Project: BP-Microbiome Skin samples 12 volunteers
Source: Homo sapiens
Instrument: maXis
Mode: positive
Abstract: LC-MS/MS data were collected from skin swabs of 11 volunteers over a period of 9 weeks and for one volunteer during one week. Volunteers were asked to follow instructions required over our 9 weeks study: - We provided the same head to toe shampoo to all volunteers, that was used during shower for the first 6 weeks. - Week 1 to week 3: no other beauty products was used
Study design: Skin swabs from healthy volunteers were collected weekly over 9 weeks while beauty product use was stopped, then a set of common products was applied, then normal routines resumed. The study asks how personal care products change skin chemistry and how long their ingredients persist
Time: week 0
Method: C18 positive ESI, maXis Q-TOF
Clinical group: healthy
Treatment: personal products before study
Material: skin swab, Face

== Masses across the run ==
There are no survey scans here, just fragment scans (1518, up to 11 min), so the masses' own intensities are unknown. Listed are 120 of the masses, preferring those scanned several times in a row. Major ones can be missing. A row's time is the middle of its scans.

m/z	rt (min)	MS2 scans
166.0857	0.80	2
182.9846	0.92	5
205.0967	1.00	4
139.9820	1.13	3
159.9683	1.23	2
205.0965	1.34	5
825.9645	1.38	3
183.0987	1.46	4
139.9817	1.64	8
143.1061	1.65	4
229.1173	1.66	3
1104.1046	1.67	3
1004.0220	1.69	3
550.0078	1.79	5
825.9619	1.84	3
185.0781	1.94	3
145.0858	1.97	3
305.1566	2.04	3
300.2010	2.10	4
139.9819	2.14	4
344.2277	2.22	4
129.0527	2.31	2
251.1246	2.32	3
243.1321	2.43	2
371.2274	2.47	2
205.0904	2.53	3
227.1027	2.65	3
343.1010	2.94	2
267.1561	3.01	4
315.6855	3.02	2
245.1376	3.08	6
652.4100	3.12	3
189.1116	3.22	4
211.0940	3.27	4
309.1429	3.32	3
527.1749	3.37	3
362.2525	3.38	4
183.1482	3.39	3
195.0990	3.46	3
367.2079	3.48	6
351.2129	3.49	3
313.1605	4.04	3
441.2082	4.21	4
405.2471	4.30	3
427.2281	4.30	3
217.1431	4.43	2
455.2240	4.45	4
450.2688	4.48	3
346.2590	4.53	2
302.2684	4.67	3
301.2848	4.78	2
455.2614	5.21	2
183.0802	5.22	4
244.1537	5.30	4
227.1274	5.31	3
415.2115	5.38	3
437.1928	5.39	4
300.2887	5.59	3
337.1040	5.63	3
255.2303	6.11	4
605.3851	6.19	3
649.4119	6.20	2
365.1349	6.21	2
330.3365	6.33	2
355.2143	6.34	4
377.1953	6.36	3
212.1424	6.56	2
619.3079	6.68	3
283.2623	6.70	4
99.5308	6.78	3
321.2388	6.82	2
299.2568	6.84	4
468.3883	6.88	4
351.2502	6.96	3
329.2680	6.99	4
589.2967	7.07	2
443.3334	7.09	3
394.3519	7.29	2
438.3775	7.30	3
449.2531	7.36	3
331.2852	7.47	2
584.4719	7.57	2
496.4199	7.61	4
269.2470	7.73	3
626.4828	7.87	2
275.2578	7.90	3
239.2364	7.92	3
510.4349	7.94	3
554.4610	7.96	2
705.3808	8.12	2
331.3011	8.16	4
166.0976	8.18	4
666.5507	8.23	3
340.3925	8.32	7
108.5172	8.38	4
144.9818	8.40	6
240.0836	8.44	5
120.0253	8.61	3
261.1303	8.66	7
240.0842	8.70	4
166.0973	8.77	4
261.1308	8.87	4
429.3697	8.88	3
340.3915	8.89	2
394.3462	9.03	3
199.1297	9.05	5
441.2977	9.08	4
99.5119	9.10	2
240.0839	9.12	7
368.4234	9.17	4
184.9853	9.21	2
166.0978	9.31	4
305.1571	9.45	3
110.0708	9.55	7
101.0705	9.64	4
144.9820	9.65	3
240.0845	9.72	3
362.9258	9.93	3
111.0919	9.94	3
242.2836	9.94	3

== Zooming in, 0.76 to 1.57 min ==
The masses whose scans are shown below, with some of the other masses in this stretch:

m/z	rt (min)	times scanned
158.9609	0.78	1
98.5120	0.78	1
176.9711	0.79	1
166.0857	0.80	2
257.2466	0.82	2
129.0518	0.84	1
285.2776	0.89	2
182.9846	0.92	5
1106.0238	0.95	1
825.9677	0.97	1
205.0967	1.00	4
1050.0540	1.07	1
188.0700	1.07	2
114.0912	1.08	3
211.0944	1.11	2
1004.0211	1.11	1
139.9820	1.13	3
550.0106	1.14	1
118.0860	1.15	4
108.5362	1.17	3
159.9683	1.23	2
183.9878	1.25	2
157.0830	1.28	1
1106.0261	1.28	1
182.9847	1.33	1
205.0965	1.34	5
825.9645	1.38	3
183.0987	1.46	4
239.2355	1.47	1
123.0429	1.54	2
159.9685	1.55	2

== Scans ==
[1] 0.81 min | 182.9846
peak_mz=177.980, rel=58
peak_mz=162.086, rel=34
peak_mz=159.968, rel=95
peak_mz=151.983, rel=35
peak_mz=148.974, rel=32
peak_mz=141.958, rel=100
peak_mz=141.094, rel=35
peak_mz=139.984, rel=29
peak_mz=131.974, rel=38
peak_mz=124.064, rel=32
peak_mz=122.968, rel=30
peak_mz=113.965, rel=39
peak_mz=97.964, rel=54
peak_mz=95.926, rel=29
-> Reads as inorganic or metal-containing ion. This scan alone may not settle the call. Confidence 0.78.

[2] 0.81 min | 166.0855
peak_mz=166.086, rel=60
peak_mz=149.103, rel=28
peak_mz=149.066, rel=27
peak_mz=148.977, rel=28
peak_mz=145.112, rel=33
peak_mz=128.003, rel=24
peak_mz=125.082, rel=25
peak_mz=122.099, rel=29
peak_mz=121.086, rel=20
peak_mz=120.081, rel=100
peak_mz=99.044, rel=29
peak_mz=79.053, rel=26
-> Likely formula C9H11NO2 ([M+H]+, ion C9H12NO2+).

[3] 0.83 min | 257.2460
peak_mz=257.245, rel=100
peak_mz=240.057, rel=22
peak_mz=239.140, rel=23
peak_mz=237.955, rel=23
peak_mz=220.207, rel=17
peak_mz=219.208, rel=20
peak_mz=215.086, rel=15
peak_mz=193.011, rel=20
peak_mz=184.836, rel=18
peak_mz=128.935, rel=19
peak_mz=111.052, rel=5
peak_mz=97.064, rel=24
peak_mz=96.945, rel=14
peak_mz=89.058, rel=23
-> Best ion formula, uncertain: C16H33O2+. This scan alone may not settle the call. Much of the strong signal is not assigned to this ion.

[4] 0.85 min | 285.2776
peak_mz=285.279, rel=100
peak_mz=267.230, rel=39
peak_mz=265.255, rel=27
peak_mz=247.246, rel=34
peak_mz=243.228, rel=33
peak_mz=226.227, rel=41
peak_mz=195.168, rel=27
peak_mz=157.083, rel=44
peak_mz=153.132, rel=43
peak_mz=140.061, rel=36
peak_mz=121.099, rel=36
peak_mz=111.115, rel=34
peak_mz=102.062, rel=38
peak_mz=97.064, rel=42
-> Best ion formula, uncertain: C18H37O2+. This scan alone may not settle the call. Much of the strong signal is not assigned to this ion.

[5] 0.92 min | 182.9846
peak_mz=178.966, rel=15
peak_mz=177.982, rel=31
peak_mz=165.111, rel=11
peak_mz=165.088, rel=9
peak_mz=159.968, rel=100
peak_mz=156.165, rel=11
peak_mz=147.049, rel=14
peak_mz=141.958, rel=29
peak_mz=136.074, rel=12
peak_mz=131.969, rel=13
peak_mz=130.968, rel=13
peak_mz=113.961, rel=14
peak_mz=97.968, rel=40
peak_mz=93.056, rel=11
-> Reads as inorganic or metal-containing ion. Confidence 0.80.

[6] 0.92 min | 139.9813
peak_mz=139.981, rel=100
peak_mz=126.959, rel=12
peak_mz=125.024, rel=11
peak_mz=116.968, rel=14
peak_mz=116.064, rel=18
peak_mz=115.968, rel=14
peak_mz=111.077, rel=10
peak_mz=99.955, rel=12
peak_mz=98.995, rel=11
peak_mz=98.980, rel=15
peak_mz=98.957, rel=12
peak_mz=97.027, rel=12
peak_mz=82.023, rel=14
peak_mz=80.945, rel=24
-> Reads as inorganic or metal-containing ion. This scan alone may not settle the call. Confidence 0.77.

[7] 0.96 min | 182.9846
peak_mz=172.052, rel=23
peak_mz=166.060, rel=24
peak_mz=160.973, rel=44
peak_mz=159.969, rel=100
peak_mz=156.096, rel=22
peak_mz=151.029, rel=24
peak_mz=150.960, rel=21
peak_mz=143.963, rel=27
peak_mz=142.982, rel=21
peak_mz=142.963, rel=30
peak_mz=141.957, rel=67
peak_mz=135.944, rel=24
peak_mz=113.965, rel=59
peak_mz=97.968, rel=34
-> Reads as inorganic or metal-containing ion. This scan alone may not settle the call. Confidence 0.78.

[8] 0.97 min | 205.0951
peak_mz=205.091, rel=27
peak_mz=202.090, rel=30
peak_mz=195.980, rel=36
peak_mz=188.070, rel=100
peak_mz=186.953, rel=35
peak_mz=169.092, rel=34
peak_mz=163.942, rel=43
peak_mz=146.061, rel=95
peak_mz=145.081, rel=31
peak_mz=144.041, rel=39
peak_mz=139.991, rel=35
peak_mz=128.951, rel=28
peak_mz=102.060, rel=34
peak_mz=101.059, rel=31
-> Composition C11H13N2O2+; not identified further. This scan alone may not settle the call. Much of the strong signal is not assigned to this ion.

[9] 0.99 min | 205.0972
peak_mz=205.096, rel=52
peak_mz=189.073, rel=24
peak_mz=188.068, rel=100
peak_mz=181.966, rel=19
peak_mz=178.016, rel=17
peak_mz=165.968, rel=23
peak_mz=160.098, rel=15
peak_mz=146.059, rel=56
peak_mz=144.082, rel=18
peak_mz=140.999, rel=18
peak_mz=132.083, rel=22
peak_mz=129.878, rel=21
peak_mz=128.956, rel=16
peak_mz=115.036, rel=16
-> Likely formula C11H12N2O2 ([M+H]+, ion C11H13N2O2+).

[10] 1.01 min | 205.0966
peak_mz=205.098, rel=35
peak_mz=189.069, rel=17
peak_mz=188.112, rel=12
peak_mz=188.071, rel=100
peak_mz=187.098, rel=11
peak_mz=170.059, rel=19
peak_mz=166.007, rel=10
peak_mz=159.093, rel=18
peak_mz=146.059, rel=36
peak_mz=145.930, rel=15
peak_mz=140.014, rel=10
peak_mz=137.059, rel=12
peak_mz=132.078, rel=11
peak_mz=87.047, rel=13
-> Likely formula C11H12N2O2 ([M+H]+, ion C11H13N2O2+). Confidence 0.85.
Structure candidates for C11H12N2O2 [M+H]+, most likely first:
  Tryptophan, NC(Cc1c[nH]c2ccccc12)C(=O)O (0.24)
  something else (0.76)
Peak formulas, by exact mass:
  m/z 205.098 C11H13N2O2+ precursor
  m/z 188.071 C11H10NO2+ (loss of NH3)
  m/z 170.059 C11H8NO+ (loss of H2O + NH3)
  m/z 146.059 C9H8NO+ (loss of C2H5NO)
  m/z 137.059 C8H9O2+ (loss of C3H4N2)

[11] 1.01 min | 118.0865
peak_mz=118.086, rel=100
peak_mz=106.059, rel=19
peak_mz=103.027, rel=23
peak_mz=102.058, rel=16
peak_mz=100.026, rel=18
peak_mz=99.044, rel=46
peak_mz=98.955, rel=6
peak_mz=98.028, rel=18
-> Best ion formula, uncertain: C5H12NO2+. Much of the strong signal is not assigned to this ion.

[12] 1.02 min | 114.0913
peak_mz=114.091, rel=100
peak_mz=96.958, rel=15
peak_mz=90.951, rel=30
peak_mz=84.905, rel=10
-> Best ion formula, uncertain: C6H12NO+.

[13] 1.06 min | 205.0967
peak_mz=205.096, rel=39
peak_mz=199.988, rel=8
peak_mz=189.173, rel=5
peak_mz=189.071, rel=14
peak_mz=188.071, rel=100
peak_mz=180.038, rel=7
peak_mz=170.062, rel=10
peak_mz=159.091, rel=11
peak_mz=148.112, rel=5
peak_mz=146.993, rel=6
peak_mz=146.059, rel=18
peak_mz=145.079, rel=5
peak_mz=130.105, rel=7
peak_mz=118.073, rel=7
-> Likely formula C11H12N2O2 ([M+H]+, ion C11H13N2O2+). This scan alone may not settle the call. Confidence 0.80.
Structure candidates for C11H12N2O2 [M+H]+, most likely first:
  Tryptophan, NC(Cc1c[nH]c2ccccc12)C(=O)O (0.21)
  2-(1H-indol-3-ylmethylamino)acetic acid, O=C(O)CNCc1c[nH]c2ccccc12 (0.03)
  something else (0.76)
Peak formulas, by exact mass:
  m/z 205.096 C11H13N2O2+ precursor
  m/z 188.071 C11H10NO2+ (loss of NH3)
  m/z 159.091 C10H11N2+ (loss of CH2O2)
  m/z 146.059 C9H8NO+ (loss of C2H5NO)

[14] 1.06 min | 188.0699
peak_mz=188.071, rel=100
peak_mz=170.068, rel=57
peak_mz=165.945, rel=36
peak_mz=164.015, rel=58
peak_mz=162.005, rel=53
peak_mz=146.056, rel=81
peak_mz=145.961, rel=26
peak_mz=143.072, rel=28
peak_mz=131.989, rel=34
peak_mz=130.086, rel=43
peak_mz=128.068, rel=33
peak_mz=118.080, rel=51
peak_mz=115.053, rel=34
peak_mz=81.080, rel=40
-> Elutes with scan 9, and together they fit one molecule, C11H12N2O2, as [M+H]+ there and [M+H-NH3]+ here. So this ion is probably C11H10NO2+.

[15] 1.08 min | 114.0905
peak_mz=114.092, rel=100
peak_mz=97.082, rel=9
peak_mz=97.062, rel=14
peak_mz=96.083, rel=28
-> Composition C6H12NO+; not identified further. This scan alone may not settle the call.

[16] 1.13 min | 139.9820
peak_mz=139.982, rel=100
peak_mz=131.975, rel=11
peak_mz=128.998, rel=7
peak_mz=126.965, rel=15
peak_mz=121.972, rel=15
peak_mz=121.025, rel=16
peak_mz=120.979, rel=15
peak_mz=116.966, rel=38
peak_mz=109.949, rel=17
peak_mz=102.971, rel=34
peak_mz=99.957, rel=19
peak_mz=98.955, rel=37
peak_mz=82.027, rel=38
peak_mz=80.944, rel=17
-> Reads as inorganic or metal-containing ion. This scan alone may not settle the call. Confidence 0.73.

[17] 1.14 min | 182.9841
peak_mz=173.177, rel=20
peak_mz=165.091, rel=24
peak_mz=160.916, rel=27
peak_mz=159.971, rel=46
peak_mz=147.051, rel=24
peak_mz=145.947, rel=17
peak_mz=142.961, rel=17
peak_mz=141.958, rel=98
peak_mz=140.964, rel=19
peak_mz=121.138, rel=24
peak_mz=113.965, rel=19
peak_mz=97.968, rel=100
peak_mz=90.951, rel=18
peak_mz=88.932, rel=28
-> Reads as inorganic or metal-containing ion. This scan alone may not settle the call. Confidence 0.78.

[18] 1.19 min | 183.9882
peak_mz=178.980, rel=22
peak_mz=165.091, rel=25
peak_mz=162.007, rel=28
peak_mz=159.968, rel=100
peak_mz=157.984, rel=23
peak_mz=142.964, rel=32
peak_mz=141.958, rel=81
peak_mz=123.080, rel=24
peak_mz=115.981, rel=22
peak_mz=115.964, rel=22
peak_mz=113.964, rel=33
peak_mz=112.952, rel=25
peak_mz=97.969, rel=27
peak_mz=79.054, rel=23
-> Reads as inorganic or metal-containing ion. This scan alone may not settle the call. Confidence 0.78.

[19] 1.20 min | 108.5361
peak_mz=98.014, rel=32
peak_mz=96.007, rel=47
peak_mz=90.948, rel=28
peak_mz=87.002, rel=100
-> Reads as inorganic or metal-containing ion. This scan alone may not settle the call. Confidence 0.78.

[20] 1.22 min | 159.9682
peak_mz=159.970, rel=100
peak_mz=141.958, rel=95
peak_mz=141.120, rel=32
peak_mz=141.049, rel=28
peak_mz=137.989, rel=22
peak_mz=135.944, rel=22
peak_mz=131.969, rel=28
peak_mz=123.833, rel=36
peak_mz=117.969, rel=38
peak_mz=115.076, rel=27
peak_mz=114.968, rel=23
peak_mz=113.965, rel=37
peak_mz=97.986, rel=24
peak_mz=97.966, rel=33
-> Reads as inorganic or metal-containing ion. This scan alone may not settle the call. Confidence 0.76.

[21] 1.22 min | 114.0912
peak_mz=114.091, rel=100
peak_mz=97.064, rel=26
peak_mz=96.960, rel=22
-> Best ion formula, uncertain: C6H12NO+. Confidence 0.68.
Peak formulas, by exact mass:
  m/z 114.091 C6H12NO+ precursor
  m/z 97.064 C6H9O+ (loss of NH3)

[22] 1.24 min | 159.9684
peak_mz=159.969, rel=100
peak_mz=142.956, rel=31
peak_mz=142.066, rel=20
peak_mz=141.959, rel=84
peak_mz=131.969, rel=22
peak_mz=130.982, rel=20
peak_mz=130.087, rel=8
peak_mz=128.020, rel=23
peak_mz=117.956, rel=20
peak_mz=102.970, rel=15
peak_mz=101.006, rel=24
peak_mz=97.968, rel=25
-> Best ion formula, uncertain: C4H2NO4S+. This scan alone may not settle the call.

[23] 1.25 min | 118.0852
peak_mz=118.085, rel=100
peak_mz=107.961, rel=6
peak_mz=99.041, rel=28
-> Composition C5H12NO2+; not identified further. This scan alone may not settle the call.

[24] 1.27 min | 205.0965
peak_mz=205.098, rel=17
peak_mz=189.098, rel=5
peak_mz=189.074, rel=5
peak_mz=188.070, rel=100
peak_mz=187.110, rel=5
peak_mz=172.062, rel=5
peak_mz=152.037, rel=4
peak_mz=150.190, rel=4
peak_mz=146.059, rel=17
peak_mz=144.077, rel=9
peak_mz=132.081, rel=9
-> Likely Tryptophan, NC(Cc1c[nH]c2ccccc12)C(=O)O (C11H12N2O2, [M+H]+). Confidence 0.87. Class: Indoles and derivatives. This scan alone may not settle the call.
Structure candidates for C11H12N2O2 [M+H]+, most likely first:
  Tryptophan, NC(Cc1c[nH]c2ccccc12)C(=O)O (0.87)
  something else (0.13)
Peak formulas, by exact mass:
  m/z 205.098 C11H13N2O2+ precursor
  m/z 188.070 C11H10NO2+ (loss of NH3)
  m/z 146.059 C9H8NO+ (loss of C2H5NO)
  m/z 132.081 C9H10N+ (*Cc1c[nH]c2ccccc12)

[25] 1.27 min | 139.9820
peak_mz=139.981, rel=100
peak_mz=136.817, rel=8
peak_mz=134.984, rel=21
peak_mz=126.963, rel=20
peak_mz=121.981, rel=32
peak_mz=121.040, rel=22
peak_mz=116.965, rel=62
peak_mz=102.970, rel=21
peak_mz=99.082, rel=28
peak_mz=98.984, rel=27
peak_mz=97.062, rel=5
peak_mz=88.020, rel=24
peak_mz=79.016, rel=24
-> Reads as inorganic or metal-containing ion. This scan alone may not settle the call. Confidence 0.69.

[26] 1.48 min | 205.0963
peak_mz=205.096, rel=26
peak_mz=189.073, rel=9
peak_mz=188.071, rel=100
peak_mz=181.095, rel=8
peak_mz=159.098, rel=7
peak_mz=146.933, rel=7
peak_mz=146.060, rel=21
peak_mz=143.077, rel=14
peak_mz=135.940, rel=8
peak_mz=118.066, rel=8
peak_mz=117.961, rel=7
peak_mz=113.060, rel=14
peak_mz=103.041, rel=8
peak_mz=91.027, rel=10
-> Likely formula C11H12N2O2 ([M+H]+, ion C11H13N2O2+). Confidence 0.71.
Structure candidates for C11H12N2O2 [M+H]+, most likely first:
  Tryptophan, NC(Cc1c[nH]c2ccccc12)C(=O)O (0.10)
  2-amino-2-(1-methylindol-3-yl)acetic acid, Cn1cc(C(N)C(=O)O)c2ccccc21 (0.06)
  something else (0.84)
Peak formulas, by exact mass:
  m/z 205.096 C11H13N2O2+ precursor
  m/z 188.071 C11H10NO2+ (loss of NH3)
  m/z 146.060 C9H8NO+ (loss of C2H5NO)
  m/z 118.066 C8H8N+ (loss of C3H5NO2)
  m/z 113.060 C6H9O2+ (loss of C5H4N2)

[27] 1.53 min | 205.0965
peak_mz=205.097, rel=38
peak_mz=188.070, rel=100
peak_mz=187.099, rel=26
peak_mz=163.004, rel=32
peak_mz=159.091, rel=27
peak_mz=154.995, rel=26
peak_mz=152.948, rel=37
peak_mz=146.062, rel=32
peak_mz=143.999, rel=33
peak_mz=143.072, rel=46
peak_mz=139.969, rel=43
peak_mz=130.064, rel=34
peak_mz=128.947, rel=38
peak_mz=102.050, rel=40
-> Best ion formula, uncertain: C11H13N2O2+. Much of the strong signal is not assigned to this ion.

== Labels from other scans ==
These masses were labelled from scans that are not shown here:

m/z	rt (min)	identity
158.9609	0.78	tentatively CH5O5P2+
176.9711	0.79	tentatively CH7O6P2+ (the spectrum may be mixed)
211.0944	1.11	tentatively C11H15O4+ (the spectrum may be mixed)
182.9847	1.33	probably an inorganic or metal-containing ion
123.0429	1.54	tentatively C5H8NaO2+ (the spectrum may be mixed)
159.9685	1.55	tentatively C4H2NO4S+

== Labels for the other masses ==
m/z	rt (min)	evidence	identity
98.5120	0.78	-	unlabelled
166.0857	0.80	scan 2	probably C9H11NO2 [M+H]+
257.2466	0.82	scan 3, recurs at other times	tentatively C16H33O2+ (the spectrum may be mixed) (perhaps background, or a peak's tail)
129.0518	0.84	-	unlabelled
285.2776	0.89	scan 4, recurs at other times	tentatively C18H37O2+ (the spectrum may be mixed) (perhaps background, or a peak's tail)
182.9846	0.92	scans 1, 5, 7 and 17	probably an inorganic or metal-containing ion
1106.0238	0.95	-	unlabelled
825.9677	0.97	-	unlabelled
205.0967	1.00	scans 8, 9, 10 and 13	probably C11H12N2O2 [M+H]+
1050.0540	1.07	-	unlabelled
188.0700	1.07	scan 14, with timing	probably [M+H-NH3]+ of the molecule that gives 205.0967 (C11H12N2O2)
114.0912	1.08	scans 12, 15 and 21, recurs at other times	tentatively C6H12NO+ (perhaps background, or a peak's tail)
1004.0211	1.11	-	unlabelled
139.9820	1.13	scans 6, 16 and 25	probably an inorganic or metal-containing ion
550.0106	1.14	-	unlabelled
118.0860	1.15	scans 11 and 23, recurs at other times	tentatively C5H12NO2+ (the spectrum may be mixed) (perhaps background, or a peak's tail)
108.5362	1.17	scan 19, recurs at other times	probably an inorganic or metal-containing ion (perhaps background, or a peak's tail)
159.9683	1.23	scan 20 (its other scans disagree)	probably an inorganic or metal-containing ion
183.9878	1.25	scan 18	probably an inorganic or metal-containing ion
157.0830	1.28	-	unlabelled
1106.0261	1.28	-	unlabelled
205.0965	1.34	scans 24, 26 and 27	likely Tryptophan, C11H12N2O2 [M+H]+
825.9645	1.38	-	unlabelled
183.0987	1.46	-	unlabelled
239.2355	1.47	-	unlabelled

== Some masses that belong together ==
- At 1.00 min, 2 masses probably come from one molecule, C11H12N2O2: 205.0967 [M+H]+ and 188.0700 [M+H-NH3]+.